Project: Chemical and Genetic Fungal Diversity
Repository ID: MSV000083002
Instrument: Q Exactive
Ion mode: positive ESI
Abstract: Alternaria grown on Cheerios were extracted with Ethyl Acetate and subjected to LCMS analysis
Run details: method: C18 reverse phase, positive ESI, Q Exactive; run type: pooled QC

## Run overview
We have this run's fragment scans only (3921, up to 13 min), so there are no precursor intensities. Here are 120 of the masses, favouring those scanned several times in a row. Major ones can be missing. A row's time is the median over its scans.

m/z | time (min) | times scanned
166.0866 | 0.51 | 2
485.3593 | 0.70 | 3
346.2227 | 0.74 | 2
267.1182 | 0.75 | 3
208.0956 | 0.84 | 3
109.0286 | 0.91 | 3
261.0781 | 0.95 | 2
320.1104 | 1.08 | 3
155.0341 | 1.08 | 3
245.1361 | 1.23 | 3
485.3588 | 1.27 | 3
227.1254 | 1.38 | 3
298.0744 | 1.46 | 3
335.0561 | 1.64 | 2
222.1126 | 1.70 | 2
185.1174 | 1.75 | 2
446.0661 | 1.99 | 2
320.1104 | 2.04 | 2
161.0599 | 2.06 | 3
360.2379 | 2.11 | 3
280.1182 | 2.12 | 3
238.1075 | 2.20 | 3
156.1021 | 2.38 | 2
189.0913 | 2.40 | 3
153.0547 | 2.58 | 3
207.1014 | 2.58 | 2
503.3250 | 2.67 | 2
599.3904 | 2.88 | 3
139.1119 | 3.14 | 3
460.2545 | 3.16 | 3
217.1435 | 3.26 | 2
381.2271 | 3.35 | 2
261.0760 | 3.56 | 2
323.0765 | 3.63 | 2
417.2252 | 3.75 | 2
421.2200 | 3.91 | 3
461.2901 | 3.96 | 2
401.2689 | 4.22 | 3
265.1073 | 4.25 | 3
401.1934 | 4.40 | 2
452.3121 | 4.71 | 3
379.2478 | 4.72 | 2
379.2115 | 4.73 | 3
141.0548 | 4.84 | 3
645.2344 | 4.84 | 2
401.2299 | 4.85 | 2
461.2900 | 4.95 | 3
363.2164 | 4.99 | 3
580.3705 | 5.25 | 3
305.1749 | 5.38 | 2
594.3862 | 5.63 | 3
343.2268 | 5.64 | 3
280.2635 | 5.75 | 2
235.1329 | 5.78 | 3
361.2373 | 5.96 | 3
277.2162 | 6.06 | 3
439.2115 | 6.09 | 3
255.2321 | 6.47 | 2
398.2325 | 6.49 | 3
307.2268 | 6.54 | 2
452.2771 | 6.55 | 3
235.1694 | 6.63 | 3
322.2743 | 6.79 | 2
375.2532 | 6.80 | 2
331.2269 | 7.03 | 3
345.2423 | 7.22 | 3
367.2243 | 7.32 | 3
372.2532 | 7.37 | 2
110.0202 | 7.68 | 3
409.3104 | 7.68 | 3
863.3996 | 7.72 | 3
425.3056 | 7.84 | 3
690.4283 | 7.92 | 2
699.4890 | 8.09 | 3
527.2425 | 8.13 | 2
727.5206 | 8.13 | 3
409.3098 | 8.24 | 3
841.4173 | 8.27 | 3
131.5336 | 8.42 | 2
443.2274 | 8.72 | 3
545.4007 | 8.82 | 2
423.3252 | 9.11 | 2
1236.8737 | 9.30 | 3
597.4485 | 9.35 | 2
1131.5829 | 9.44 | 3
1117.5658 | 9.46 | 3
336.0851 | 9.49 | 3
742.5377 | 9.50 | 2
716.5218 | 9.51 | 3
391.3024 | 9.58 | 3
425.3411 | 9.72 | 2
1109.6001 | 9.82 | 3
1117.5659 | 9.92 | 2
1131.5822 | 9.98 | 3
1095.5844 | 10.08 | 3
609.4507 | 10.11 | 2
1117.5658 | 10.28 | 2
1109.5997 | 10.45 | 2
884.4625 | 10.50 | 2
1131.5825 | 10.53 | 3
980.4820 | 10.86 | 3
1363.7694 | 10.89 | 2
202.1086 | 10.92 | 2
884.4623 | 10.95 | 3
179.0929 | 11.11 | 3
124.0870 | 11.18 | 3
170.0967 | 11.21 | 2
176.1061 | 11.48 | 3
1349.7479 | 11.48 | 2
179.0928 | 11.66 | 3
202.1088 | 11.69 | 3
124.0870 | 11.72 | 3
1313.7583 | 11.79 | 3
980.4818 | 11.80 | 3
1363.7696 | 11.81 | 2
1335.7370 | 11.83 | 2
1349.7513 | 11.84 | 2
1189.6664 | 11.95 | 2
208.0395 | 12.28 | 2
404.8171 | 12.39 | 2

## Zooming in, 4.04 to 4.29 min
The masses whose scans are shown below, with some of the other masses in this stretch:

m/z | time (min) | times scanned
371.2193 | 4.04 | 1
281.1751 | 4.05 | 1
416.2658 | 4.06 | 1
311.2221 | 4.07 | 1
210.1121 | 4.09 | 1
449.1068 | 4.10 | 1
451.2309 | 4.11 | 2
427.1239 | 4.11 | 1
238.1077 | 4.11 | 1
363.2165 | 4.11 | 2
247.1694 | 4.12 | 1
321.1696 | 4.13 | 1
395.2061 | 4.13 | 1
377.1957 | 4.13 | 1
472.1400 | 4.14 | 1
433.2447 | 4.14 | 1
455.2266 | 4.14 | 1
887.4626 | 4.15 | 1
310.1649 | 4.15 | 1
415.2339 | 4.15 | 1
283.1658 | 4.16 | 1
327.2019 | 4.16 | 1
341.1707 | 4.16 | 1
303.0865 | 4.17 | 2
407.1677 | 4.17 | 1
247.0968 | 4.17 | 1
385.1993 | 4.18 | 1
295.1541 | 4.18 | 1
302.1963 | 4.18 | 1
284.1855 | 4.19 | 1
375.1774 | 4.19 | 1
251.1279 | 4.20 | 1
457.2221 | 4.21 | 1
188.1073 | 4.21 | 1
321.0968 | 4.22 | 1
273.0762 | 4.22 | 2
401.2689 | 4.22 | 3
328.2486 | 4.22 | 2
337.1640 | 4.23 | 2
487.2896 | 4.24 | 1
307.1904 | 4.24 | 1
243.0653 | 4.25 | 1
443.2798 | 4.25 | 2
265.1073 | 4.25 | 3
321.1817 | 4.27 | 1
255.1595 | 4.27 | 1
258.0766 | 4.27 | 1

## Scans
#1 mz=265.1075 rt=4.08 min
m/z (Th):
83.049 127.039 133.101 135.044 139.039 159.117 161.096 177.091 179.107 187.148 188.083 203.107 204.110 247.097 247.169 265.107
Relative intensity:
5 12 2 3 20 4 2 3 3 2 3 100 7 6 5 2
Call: Composition C14H17O5+; not identified further. (p = 0.98).
Peak formulas, by exact mass:
  m/z 265.107 C14H17O5+ precursor
  m/z 247.097 C14H15O4+ loss of H2O
  m/z 203.107 C13H15O2+ loss of CH2O3
  m/z 159.117 C12H15+ loss of C2H2O5
  m/z 139.039 C7H7O3+ loss of C7H10O2
  m/z 127.039 C6H7O3+ loss of C8H10O2
  m/z 83.049 C5H7O+ loss of C9H10O4

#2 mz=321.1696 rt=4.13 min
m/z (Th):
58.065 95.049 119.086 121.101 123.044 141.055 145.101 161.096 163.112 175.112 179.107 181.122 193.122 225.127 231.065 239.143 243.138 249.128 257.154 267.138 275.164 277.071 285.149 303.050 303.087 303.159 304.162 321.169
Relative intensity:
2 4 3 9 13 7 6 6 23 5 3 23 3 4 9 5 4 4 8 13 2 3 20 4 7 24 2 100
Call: Likely formula C18H24O5 ([M+H]+, ion C18H25O5+). (p = 0.96).
Candidates for C18H24O5 [M+H]+, with the chance of each:
  CC12CCC3C(CCC4(O)C(O)C(=O)C=CC34O)C1CCC2=O, p=4%
  Tricycloalternarene L, CC(CCC(=O)O)C1=CCC2(C)OC3=C(CC12)C(=O)CCC3O, p=3%
  Tricycloalternarene a, CC(CCC(=O)O)C1=CCC2(C)OC3=C(CC12)C(=O)C(O)CC3, p=3%
  other, p=90%
Peak formulas, by exact mass:
  m/z 321.169 C18H25O5+ precursor
  m/z 303.159 C18H23O4+ loss of H2O
  m/z 285.149 C18H21O3+ loss of 2 H2O
  m/z 275.164 C17H23O3+ loss of CH2O2
  m/z 267.138 C18H19O2+ loss of 3 H2O
  m/z 257.154 C17H21O2+ loss of CH2O2 + H2O
  m/z 249.128 C18H17O+
  m/z 243.138 C16H19O2+ loss of C2H6O3
  m/z 239.143 C17H19O+
  m/z 225.127 C16H17O+
  m/z 193.122 C12H17O2+ loss of C6H8O3
  m/z 181.122 C11H17O2+ loss of C7H8O3
  m/z 179.107 C11H15O2+ loss of C7H10O3
  m/z 175.112 C12H15O+ loss of C6H10O4
  m/z 163.112 C11H15O+ loss of C7H10O4
  m/z 161.096 C11H13O+ loss of C7H12O4
  m/z 145.101 C11H13+ loss of C7H12O5
  m/z 141.055 C7H9O3+ loss of C11H16O2
  m/z 123.044 C7H7O2+ loss of C11H18O3
  m/z 121.101 C9H13+
  m/z 119.086 C9H11+
  m/z 95.049 C6H7O+

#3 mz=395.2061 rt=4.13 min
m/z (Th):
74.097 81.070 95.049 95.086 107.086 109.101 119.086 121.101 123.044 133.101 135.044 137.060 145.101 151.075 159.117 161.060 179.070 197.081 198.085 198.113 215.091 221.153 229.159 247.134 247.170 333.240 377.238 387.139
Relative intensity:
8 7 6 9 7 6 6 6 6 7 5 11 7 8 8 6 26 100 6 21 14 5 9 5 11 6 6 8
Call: Likely formula C21H30O7 ([M+H]+, ion C21H31O7+). A better scan would help confirm this. (p = 0.84).
Candidates for C21H30O7 [M+H]+, with the chance of each:
  Emerone C, Cc1oc(=O)c2c(c1C)OC1(C)C(C2)C(C)C(C)(O)OC1C(O)C(=O)C(C)C, p=31%
  other, p=69%
Peak formulas, by exact mass:
  m/z 247.170 C16H23O2+ loss of C5H8O5
  m/z 247.134 C15H19O3+ loss of C6H12O4
  m/z 229.159 C16H21O+ loss of C5H10O6
  m/z 221.153 C14H21O2+ loss of C7H10O5
  m/z 215.091 C10H15O5+ loss of C11H16O2
  m/z 197.081 C10H13O4+ loss of C11H18O3
  m/z 179.070 C10H11O3+
  m/z 161.060 C10H9O2+
  m/z 159.117 C12H15+
  m/z 151.075 C9H11O2+
  m/z 145.101 C11H13+
  m/z 137.060 C8H9O2+
  m/z 135.044 C8H7O2+
  m/z 133.101 C10H13+
  m/z 123.044 C7H7O2+
  m/z 121.101 C9H13+
  m/z 119.086 C9H11+
  m/z 109.101 C8H13+
  m/z 107.086 C8H11+
  m/z 95.086 C7H11+
  m/z 95.049 C6H7O+
  m/z 81.070 C6H9+

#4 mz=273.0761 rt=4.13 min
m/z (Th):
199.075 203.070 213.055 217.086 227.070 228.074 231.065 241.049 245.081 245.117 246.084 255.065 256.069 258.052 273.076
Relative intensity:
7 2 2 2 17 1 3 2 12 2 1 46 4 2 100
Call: Composition C15H13O5+; not identified further. (p = 1.00).
Peak formulas, by exact mass:
  m/z 273.076 C15H13O5+ precursor
  m/z 255.065 C15H11O4+ loss of H2O
  m/z 245.081 C14H13O4+ loss of CO
  m/z 231.065 C13H11O4+ loss of C2H2O
  m/z 227.070 C14H11O3+ loss of CH2O2
  m/z 217.086 C13H13O3+ loss of C2O2
  m/z 203.070 C12H11O3+ loss of C3H2O2
  m/z 199.075 C13H11O2+ loss of C2H2O3

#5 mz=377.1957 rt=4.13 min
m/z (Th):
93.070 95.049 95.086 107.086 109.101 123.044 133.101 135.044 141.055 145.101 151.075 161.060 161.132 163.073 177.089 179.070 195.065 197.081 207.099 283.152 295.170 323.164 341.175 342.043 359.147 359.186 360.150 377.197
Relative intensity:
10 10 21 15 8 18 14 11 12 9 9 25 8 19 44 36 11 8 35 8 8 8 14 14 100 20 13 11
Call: Best ion formula, uncertain: C21H29O6+.

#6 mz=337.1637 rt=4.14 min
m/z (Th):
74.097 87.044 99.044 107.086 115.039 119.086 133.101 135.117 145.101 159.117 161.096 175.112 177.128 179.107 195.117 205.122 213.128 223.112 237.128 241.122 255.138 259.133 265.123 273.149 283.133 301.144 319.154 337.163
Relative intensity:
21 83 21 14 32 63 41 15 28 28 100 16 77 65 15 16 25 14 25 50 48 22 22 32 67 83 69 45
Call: Likely formula C18H24O6 ([M+H]+, ion C18H25O6+). (p = 0.75).
Candidates for C18H24O6 [M+H]+, with the chance of each:
  Dihydrotetrodecamycin, CC1OC(=O)C2=C1OC1C(O)C3(O)CCCCC3C(C)(C2=O)C1C, p=5%
  CC(CCC(=O)O)C1=CCC2(C)OC3=C(CC12)C(=O)C(O)CC3O (in silico), p=3%
  other, p=92%
Peak formulas, by exact mass:
  m/z 337.163 C18H25O6+ precursor
  m/z 319.154 C18H23O5+ loss of H2O
  m/z 301.144 C18H21O4+ loss of 2 H2O
  m/z 283.133 C18H19O3+ loss of 3 H2O
  m/z 273.149 C17H21O3+ loss of CH2O2 + H2O
  m/z 265.123 C18H17O2+
  m/z 259.133 C16H19O3+ loss of C2H6O3
  m/z 255.138 C17H19O2+
  m/z 241.122 C16H17O2+
  m/z 237.128 C17H17O+
  m/z 223.112 C16H15O+
  m/z 213.128 C15H17O+ loss of C3H8O5
  m/z 205.122 C13H17O2+ loss of C5H8O4
  m/z 195.117 C15H15+
  m/z 179.107 C11H15O2+ loss of C7H10O4
  m/z 177.128 C12H17O+ loss of C6H8O5
  m/z 175.112 C12H15O+ loss of C6H10O5
  m/z 161.096 C11H13O+ loss of C7H12O5
  m/z 159.117 C12H15+ loss of C6H10O6
  m/z 145.101 C11H13+ loss of C7H12O6
  m/z 135.117 C10H15+
  m/z 133.101 C10H13+
  m/z 119.086 C9H11+
  m/z 115.039 C5H7O3+
  m/z 107.086 C8H11+
  m/z 99.044 C5H7O2+
  m/z 87.044 C4H7O2+

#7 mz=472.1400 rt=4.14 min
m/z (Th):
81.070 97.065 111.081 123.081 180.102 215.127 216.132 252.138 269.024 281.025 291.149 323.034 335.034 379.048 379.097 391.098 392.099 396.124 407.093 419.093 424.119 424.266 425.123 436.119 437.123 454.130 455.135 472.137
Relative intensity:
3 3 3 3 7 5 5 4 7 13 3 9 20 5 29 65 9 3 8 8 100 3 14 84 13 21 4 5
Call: Precursor loses H2O to 454.130, 2 H2O to 436.119.

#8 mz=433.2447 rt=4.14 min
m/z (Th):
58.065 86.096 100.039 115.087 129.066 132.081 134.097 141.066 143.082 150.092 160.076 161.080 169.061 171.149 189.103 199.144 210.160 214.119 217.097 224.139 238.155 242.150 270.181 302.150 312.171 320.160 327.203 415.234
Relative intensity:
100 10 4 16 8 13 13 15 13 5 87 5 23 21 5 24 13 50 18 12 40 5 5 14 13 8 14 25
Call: Tentatively CC(C)CC1NC(=O)C(C)N(C)C(=O)CNC(=O)C(C(O)c2ccccc2)N(C)C1=O or a related isomer (C22H32N4O5, [M+H]+). (p = 0.66). Class: Carboxylic acids and derivatives.
Peak formulas, by exact mass:
  m/z 415.234 C22H31N4O4+ loss of H2O
  m/z 327.203 C15H27N4O4+ loss of C7H6O
  m/z 320.160 C16H22N3O4+ loss of C6H11NO
  m/z 312.171 C18H22N3O2+ loss of C4H11NO3
  m/z 302.150 C16H20N3O3+ loss of C6H13NO2
  m/z 270.181 C13H24N3O3+ loss of C9H9NO2
  m/z 242.150 C11H20N3O3+ loss of C11H13NO2
  m/z 238.155 C12H20N3O2+ loss of C10H13NO3
  m/z 224.139 C11H18N3O2+
  m/z 217.097 C12H13N2O2+
  m/z 214.119 C9H16N3O3+
  m/z 210.160 C11H20N3O+
  m/z 199.144 C10H19N2O2+
  m/z 189.103 C11H13N2O+
  m/z 171.149 C9H19N2O+
  m/z 169.061 C7H9N2O3+
  m/z 160.076 C10H10NO+
  m/z 150.092 C9H12NO+
  m/z 143.082 C6H11N2O2+
  m/z 141.066 C6H9N2O2+
  m/z 134.097 C9H12N+
  m/z 132.081 C9H10N+
  m/z 129.066 C5H9N2O2+
  m/z 115.087 C5H11N2O+
  m/z 86.096 C5H12N+
  m/z 58.065 C3H8N+

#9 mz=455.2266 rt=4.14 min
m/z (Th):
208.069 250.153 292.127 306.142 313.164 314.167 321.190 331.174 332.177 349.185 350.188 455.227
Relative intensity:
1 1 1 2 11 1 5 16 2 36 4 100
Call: Comes out with scan 8, and the two masses fit one molecule, C22H32N4O5, as [M+H]+ there and [M+Na]+ here. Tentatively CC(C)CC1NC(=O)C(C)N(C)C(=O)CNC(=O)C(C(O)c2ccccc2)N(C)C1=O or a related isomer (C22H32N4O5, [M+Na]+). (p = 0.52).
Peak formulas, by exact mass:
  m/z 455.227 C22H32N4NaO5+ precursor
  m/z 349.185 C15H26N4NaO4+ loss of C7H6O
  m/z 331.174 C15H24N4NaO3+ loss of C7H8O2
  m/z 321.190 C14H26N4NaO3+ loss of C8H6O2
  m/z 313.164 C15H22N4NaO2+ loss of C7H10O3
  m/z 306.142 C13H21N3NaO4+ loss of C9H11NO

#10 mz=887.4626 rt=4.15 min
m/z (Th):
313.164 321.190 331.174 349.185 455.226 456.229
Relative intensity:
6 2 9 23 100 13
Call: Elutes with scan 8, and the two masses fit one molecule, C22H32N4O5, as [M+H]+ there and [2M+Na]+ here. Tentatively CC(C)CC1NC(=O)C(C)N(C)C(=O)CNC(=O)C(C(O)c2ccccc2)N(C)C1=O or a related isomer (C22H32N4O5, [2M+Na]+). This ion alone may not settle the call. (p = 0.59)

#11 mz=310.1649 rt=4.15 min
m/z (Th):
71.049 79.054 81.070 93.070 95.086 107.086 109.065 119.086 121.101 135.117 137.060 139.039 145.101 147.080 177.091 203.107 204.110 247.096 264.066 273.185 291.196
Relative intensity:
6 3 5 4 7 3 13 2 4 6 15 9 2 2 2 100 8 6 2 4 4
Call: Likely formula C16H20O5 ([M+NH4]+, ion C16H24NO5+). (p = 0.81).
Peak formulas, by exact mass:
  m/z 247.096 C14H15O4+
  m/z 203.107 C13H15O2+ loss of C3H9NO3
  m/z 139.039 C7H7O3+ loss of C9H17NO2
  m/z 137.060 C8H9O2+ loss of C8H15NO3
  m/z 135.117 C10H15+ loss of C6H9NO5
  m/z 109.065 C7H9O+
  m/z 95.086 C7H11+
  m/z 93.070 C7H9+
  m/z 81.070 C6H9+
  m/z 71.049 C4H7O+

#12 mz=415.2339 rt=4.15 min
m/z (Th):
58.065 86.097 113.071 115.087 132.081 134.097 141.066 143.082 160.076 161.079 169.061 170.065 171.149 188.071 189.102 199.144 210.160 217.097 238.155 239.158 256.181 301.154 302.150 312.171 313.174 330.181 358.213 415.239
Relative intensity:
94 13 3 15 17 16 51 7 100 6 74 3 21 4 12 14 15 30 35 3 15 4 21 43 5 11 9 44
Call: Comes out with scan 8, and together they fit one molecule, C22H32N4O5, as [M+H]+ there and [M+H-H2O]+ here. Without that clue: Tentatively Tentoxin, CC(C)CC1NC(=O)C(C)N(C)C(=O)CNC(=O)C(=Cc2ccccc2)N(C)C1=O or a related isomer (C22H30N4O4, [M+H]+). (p = 0.67). Class: Carboxylic acids and derivatives.
Peak formulas, by exact mass:
  m/z 415.239 C22H31N4O4+ precursor
  m/z 358.213 C20H28N3O3+ loss of C2H3NO
  m/z 330.181 C18H24N3O3+ loss of C4H7NO
  m/z 312.171 C18H22N3O2+ loss of C4H9NO2
  m/z 302.150 C16H20N3O3+ loss of C6H11NO
  m/z 256.181 C16H22N3+ loss of C6H9NO4
  m/z 238.155 C12H20N3O2+ loss of C10H11NO2
  m/z 217.097 C12H13N2O2+ loss of C10H18N2O2
  m/z 210.160 C11H20N3O+
  m/z 199.144 C10H19N2O2+
  m/z 189.102 C11H13N2O+
  m/z 171.149 C9H19N2O+
  m/z 169.061 C7H9N2O3+
  m/z 160.076 C10H10NO+
  m/z 143.082 C6H11N2O2+
  m/z 141.066 C6H9N2O2+
  m/z 134.097 C9H12N+
  m/z 132.081 C9H10N+
  m/z 115.087 C5H11N2O+
  m/z 86.097 C5H12N+
  m/z 58.065 C3H8N+

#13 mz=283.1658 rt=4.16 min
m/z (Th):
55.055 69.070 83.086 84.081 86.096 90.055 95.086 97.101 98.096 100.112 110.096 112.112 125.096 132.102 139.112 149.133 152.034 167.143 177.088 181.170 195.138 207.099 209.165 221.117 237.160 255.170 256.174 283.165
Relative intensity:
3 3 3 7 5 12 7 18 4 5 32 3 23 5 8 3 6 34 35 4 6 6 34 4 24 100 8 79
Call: Likely formula C14H22N2O4 ([M+H]+, ion C14H23N2O4+). A better scan would help confirm this. (p = 0.77).
Peak formulas, by exact mass:
  m/z 283.165 C14H23N2O4+ precursor
  m/z 255.170 C13H23N2O3+ loss of CO
  m/z 237.160 C13H21N2O2+ loss of CH2O2
  m/z 221.117 C13H17O3+ loss of CH6N2O
  m/z 209.165 C12H21N2O+ loss of C2H2O3
  m/z 195.138 C12H19O2+ loss of C2H4N2O2
  m/z 167.143 C11H19O+ loss of C3H4N2O3
  m/z 152.034 C7H6NO3+ loss of C7H17NO
  m/z 139.112 C9H15O+ loss of C5H8N2O3
  m/z 132.102 C6H14NO2+ loss of C8H9NO2
  m/z 125.096 C8H13O+ loss of C6H10N2O3
  m/z 110.096 C7H12N+ loss of C7H11NO4
  m/z 100.112 C6H14N+ loss of C8H9NO4
  m/z 98.096 C6H12N+ loss of C8H11NO4
  m/z 97.101 C7H13+ loss of C7H10N2O4
  m/z 95.086 C7H11+ loss of C7H12N2O4
  m/z 90.055 C3H8NO2+ loss of C11H15NO2
  m/z 86.096 C5H12N+ loss of C9H11NO4
  m/z 84.081 C5H10N+ loss of C9H13NO4

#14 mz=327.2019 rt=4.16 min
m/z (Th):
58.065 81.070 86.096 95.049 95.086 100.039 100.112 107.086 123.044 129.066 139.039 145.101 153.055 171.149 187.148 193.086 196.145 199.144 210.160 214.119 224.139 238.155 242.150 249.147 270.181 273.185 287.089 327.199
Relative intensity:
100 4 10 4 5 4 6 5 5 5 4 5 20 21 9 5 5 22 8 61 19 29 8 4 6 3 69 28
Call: Likely formula C15H26N4O4 ([M+H]+, ion C15H27N4O4+). (p = 0.95). Class: Carboxylic acids and derivatives.
Peak formulas, by exact mass:
  m/z 327.199 C15H27N4O4+ precursor
  m/z 270.181 C13H24N3O3+ loss of C2H3NO
  m/z 242.150 C11H20N3O3+ loss of C4H7NO
  m/z 238.155 C12H20N3O2+ loss of C3H7NO2
  m/z 224.139 C11H18N3O2+ loss of C4H9NO2
  m/z 214.119 C9H16N3O3+ loss of C6H11NO
  m/z 210.160 C11H20N3O+ loss of C4H7NO3
  m/z 199.144 C10H19N2O2+ loss of C5H8N2O2
  m/z 196.145 C10H18N3O+ loss of C5H9NO3
  m/z 193.086 C11H13O3+ loss of C4H14N4O
  m/z 171.149 C9H19N2O+ loss of C6H8N2O3
  m/z 153.055 C8H9O3+ loss of C7H18N4O
  m/z 145.101 C11H13+ loss of C4H14N4O4
  m/z 139.039 C7H7O3+ loss of C8H20N4O
  m/z 129.066 C5H9N2O2+ loss of C10H18N2O2
  m/z 123.044 C7H7O2+
  m/z 107.086 C8H11+
  m/z 100.112 C6H14N+
  m/z 95.086 C7H11+
  m/z 86.096 C5H12N+
  m/z 81.070 C6H9+
  m/z 58.065 C3H8N+

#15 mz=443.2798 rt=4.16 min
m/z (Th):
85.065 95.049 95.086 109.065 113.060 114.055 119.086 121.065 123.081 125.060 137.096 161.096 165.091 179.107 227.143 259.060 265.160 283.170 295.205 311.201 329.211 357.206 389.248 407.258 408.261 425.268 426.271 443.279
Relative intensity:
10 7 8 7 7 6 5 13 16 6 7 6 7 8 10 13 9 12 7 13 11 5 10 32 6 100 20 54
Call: Composition C27H39O5+; not identified further. (p = 1.00).
Peak formulas, by exact mass:
  m/z 443.279 C27H39O5+ precursor
  m/z 425.268 C27H37O4+ loss of H2O
  m/z 407.258 C27H35O3+ loss of 2 H2O
  m/z 389.248 C27H33O2+ loss of 3 H2O
  m/z 357.206 C22H29O4+ loss of C5H10O
  m/z 329.211 C21H29O3+ loss of C6H10O2
  m/z 311.201 C21H27O2+ loss of C6H12O3
  m/z 295.205 C21H27O+ loss of C6H12O4
  m/z 283.170 C19H23O2+ loss of C8H16O3
  m/z 265.160 C19H21O+ loss of C8H18O4
  m/z 259.060 C14H11O5+ loss of C13H28
  m/z 227.143 C16H19O+
  m/z 179.107 C11H15O2+
  m/z 165.091 C10H13O2+
  m/z 161.096 C11H13O+
  m/z 137.096 C9H13O+
  m/z 125.060 C7H9O2+
  m/z 123.081 C8H11O+
  m/z 121.065 C8H9O+
  m/z 119.086 C9H11+
  m/z 113.060 C6H9O2+
  m/z 109.065 C7H9O+
  m/z 95.086 C7H11+
  m/z 95.049 C6H7O+
  m/z 85.065 C5H9O+

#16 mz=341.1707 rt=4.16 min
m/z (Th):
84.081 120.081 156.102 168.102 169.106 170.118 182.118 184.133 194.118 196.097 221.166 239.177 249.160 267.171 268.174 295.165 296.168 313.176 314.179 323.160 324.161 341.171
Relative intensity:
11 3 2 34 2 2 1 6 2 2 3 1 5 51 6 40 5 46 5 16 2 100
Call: Likely formula C16H24N2O6 ([M+H]+, ion C16H25N2O6+). (p = 0.87).
Peak formulas, by exact mass:
  m/z 341.171 C16H25N2O6+ precursor
  m/z 323.160 C16H23N2O5+ loss of H2O
  m/z 313.176 C15H25N2O5+ loss of CO
  m/z 295.165 C15H23N2O4+ loss of CH2O2
  m/z 267.171 C14H23N2O3+ loss of C2H2O3
  m/z 249.160 C14H21N2O2+ loss of C2H4O4
  m/z 221.166 C13H21N2O+ loss of C3H4O5
  m/z 196.097 C10H14NO3+ loss of C6H11NO3
  m/z 194.118 C11H16NO2+ loss of C5H9NO4
  m/z 184.133 C10H18NO2+ loss of C6H7NO4
  m/z 168.102 C9H14NO2+ loss of C7H11NO4
  m/z 120.081 C8H10N+
  m/z 84.081 C5H10N+

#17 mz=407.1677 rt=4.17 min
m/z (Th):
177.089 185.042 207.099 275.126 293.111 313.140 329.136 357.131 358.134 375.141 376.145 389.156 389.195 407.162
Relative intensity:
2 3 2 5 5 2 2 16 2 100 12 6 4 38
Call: Likely formula C19H28O8 ([M+Na]+, ion C19H28NaO8+). (p = 0.98).
Peak formulas, by exact mass:
  m/z 389.156 C19H26NaO7+ loss of H2O
  m/z 375.141 C18H24NaO7+ loss of CH4O
  m/z 275.126 C14H20NaO4+ loss of C5H8O4

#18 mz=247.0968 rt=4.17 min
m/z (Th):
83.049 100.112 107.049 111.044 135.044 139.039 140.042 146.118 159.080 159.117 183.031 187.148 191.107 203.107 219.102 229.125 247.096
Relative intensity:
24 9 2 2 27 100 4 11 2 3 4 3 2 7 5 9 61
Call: Composition C14H15O4+; not identified further. (p = 1.00).
Candidates, with the chance of each:
  COc1cc(-c2c(C)cccc2O)oc(=O)c1C as [M+H]+ (in silico), p=7%
  Infectopyrone, COc1cc(C(C)=CC(C)=CC(=O)O)oc(=O)c1C as [M+H-H2O]+, p=6%
  COc1cc(=O)oc(C=CC=CC=CC=O)c1C as [M+H]+ (in silico), p=3%
  other, p=84%
Peak formulas, by exact mass:
  m/z 247.096 C14H15O4+ precursor
  m/z 219.102 C13H15O3+ loss of CO
  m/z 203.107 C13H15O2+ loss of CO2
  m/z 139.039 C7H7O3+ loss of C7H8O
  m/z 135.044 C8H7O2+ loss of C6H8O2
  m/z 83.049 C5H7O+ loss of C9H8O3

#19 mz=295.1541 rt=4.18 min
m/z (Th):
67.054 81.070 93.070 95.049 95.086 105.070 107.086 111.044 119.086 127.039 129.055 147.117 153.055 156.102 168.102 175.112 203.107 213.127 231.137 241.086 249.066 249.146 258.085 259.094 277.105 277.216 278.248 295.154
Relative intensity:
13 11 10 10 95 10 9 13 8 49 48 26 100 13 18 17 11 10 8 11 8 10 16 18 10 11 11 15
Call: Likely formula C16H22O5 ([M+H]+, ion C16H23O5+). (p = 0.90).
Peak formulas, by exact mass:
  m/z 295.154 C16H23O5+ precursor
  m/z 213.127 C15H17O+
  m/z 203.107 C13H15O2+ loss of C3H8O3
  m/z 175.112 C12H15O+ loss of C4H8O4
  m/z 153.055 C8H9O3+ loss of C8H14O2
  m/z 147.117 C11H15+ loss of C5H8O5
  m/z 129.055 C6H9O3+ loss of C10H14O2
  m/z 127.039 C6H7O3+ loss of C10H16O2
  m/z 119.086 C9H11+ loss of C7H12O5
  m/z 111.044 C6H7O2+ loss of C10H16O3
  m/z 107.086 C8H11+ loss of C8H12O5
  m/z 105.070 C8H9+ loss of C8H14O5
  m/z 95.086 C7H11+
  m/z 95.049 C6H7O+
  m/z 93.070 C7H9+
  m/z 81.070 C6H9+
  m/z 67.054 C5H7+

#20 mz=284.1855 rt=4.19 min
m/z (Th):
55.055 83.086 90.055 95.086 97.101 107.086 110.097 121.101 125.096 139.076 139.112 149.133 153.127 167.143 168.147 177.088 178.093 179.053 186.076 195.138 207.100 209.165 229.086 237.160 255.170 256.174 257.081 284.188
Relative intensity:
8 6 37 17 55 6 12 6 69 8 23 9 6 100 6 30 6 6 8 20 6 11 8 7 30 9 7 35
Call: Composition C15H26NO4+; not identified further. (p = 0.98). Class: Carboxylic acids and derivatives.
Peak formulas, by exact mass:
  m/z 284.188 C15H26NO4+ precursor
  m/z 195.138 C12H19O2+ loss of C3H7NO2
  m/z 186.076 C8H12NO4+ loss of C7H14
  m/z 167.143 C11H19O+ loss of C4H7NO3
  m/z 153.127 C10H17O+ loss of C5H9NO3
  m/z 149.133 C11H17+ loss of C4H9NO4
  m/z 139.112 C9H15O+ loss of C6H11NO3
  m/z 139.076 C8H11O2+ loss of C7H15NO2
  m/z 125.096 C8H13O+ loss of C7H13NO3
  m/z 121.101 C9H13+ loss of C6H13NO4
  m/z 110.097 C7H12N+ loss of C8H14O4
  m/z 107.086 C8H11+ loss of C7H15NO4
  m/z 97.101 C7H13+ loss of C8H13NO4
  m/z 95.086 C7H11+ loss of C8H15NO4
  m/z 90.055 C3H8NO2+ loss of C12H18O2
  m/z 83.086 C6H11+
  m/z 55.055 C4H7+

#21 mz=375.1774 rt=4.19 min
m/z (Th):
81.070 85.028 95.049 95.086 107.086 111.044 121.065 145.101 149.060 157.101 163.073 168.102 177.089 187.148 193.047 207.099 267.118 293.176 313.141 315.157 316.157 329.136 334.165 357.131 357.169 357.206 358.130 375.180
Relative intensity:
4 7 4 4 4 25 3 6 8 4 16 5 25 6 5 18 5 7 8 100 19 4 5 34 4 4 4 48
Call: Likely formula C19H28O6 ([M+Na]+, ion C19H28NaO6+). (p = 0.94).
Candidates for C19H28O6 [M+Na]+, with the chance of each:
  CC(=O)OCC12OC3C=C(C)C(O)CC3(C)C1(C)CCC2OC(C)=O, p=8%
  C=CC(C)C(=O)C=C(CCC(=C)COC(C)=O)C(C)(O)COC(C)=O, p=3%
  other, p=89%
Peak formulas, by exact mass:
  m/z 375.180 C19H28NaO6+ precursor
  m/z 315.157 C17H24NaO4+ loss of C2H4O2
  m/z 313.141 C17H22NaO4+ loss of C2H6O2
  m/z 293.176 C17H25O4+ loss of C2H3NaO2
  m/z 207.099 C10H16NaO3+ loss of C9H12O3
  m/z 193.047 C8H10NaO4+ loss of C11H18O2
  m/z 187.148 C14H19+ loss of C5H9NaO6
  m/z 177.089 C9H14NaO2+ loss of C10H14O4
  m/z 163.073 C8H12NaO2+
  m/z 149.060 C9H9O2+
  m/z 145.101 C11H13+
  m/z 111.044 C6H7O2+
  m/z 107.086 C8H11+
  m/z 95.086 C7H11+
  m/z 95.049 C6H7O+
  m/z 85.028 C4H5O2+

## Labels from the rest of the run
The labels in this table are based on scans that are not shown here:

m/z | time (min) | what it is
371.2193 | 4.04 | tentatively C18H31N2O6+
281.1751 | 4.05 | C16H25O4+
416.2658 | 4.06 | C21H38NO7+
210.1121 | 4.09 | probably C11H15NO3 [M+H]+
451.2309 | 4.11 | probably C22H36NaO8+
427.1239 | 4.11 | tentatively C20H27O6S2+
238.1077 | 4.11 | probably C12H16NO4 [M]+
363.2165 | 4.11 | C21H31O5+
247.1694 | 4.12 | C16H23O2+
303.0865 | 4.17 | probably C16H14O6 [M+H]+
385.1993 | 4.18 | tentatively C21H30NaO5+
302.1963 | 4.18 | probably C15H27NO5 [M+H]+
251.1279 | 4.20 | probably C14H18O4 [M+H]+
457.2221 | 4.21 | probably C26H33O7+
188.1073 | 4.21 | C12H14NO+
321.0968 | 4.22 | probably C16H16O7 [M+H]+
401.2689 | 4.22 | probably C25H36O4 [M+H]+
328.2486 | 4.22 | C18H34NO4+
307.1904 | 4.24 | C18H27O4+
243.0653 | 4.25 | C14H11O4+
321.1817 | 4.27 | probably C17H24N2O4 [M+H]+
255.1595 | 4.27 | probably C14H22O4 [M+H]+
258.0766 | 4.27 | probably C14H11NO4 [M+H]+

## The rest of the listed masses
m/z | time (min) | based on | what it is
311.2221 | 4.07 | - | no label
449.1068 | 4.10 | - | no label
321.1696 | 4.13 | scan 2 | probably C18H24O5 [M+H]+
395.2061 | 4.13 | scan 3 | probably C21H30O7 [M+H]+
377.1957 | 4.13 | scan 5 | tentatively C21H29O6+
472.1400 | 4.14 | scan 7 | no label
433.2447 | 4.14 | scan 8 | tentatively CC(C)CC1NC(=O)C(C)N(C)C(=O)CNC(=O)C(C(O)c2ccccc2)N(C)C1=O or an isomer, C22H32N4O5 [M+H]+
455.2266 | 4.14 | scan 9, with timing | probably [M+Na]+ of the molecule that gives 433.2447 (C22H32N4O5)
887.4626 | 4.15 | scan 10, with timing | probably [2M+Na]+ of the molecule that gives 433.2447 (C22H32N4O5)
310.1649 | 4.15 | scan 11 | probably C16H20O5 [M+NH4]+
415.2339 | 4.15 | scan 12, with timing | tentatively Tentoxin or an isomer, C22H30N4O4 [M+H]+, though it may just be [M+H-H2O]+ of the molecule that gives 433.2447 (C22H32N4O5)
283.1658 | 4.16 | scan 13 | probably C14H22N2O4 [M+H]+
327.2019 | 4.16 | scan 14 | probably C15H26N4O4 [M+H]+
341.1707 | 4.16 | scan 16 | probably C16H24N2O6 [M+H]+
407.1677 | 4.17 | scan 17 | probably C19H28O8 [M+Na]+
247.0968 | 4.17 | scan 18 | C14H15O4+
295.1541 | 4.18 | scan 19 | probably C16H22O5 [M+H]+
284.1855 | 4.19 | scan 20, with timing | probably [M+H-H2O]+ of the molecule that gives 302.1963 (C15H27NO5)
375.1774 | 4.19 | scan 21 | probably C19H28O6 [M+Na]+
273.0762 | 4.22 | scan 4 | C15H13O5+
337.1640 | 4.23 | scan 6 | probably C18H24O6 [M+H]+
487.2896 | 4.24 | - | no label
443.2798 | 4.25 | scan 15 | C27H39O5+
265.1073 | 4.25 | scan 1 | C14H17O5+

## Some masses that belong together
- At 4.14 min, 3 masses probably come from one molecule, tentatively CC(C)CC1NC(=O)C(C)N(C)C(=O)CNC(=O)C(C(O)c2ccccc2)N(C)C1=O or an isomer (C22H32N4O5): 433.2447 [M+H]+, 455.2266 [M+Na]+ and 887.4626 [2M+Na]+.
- At 4.18 min, 2 masses probably come from one molecule, C15H27NO5: 302.1963 [M+H]+ and 284.1855 [M+H-H2O]+.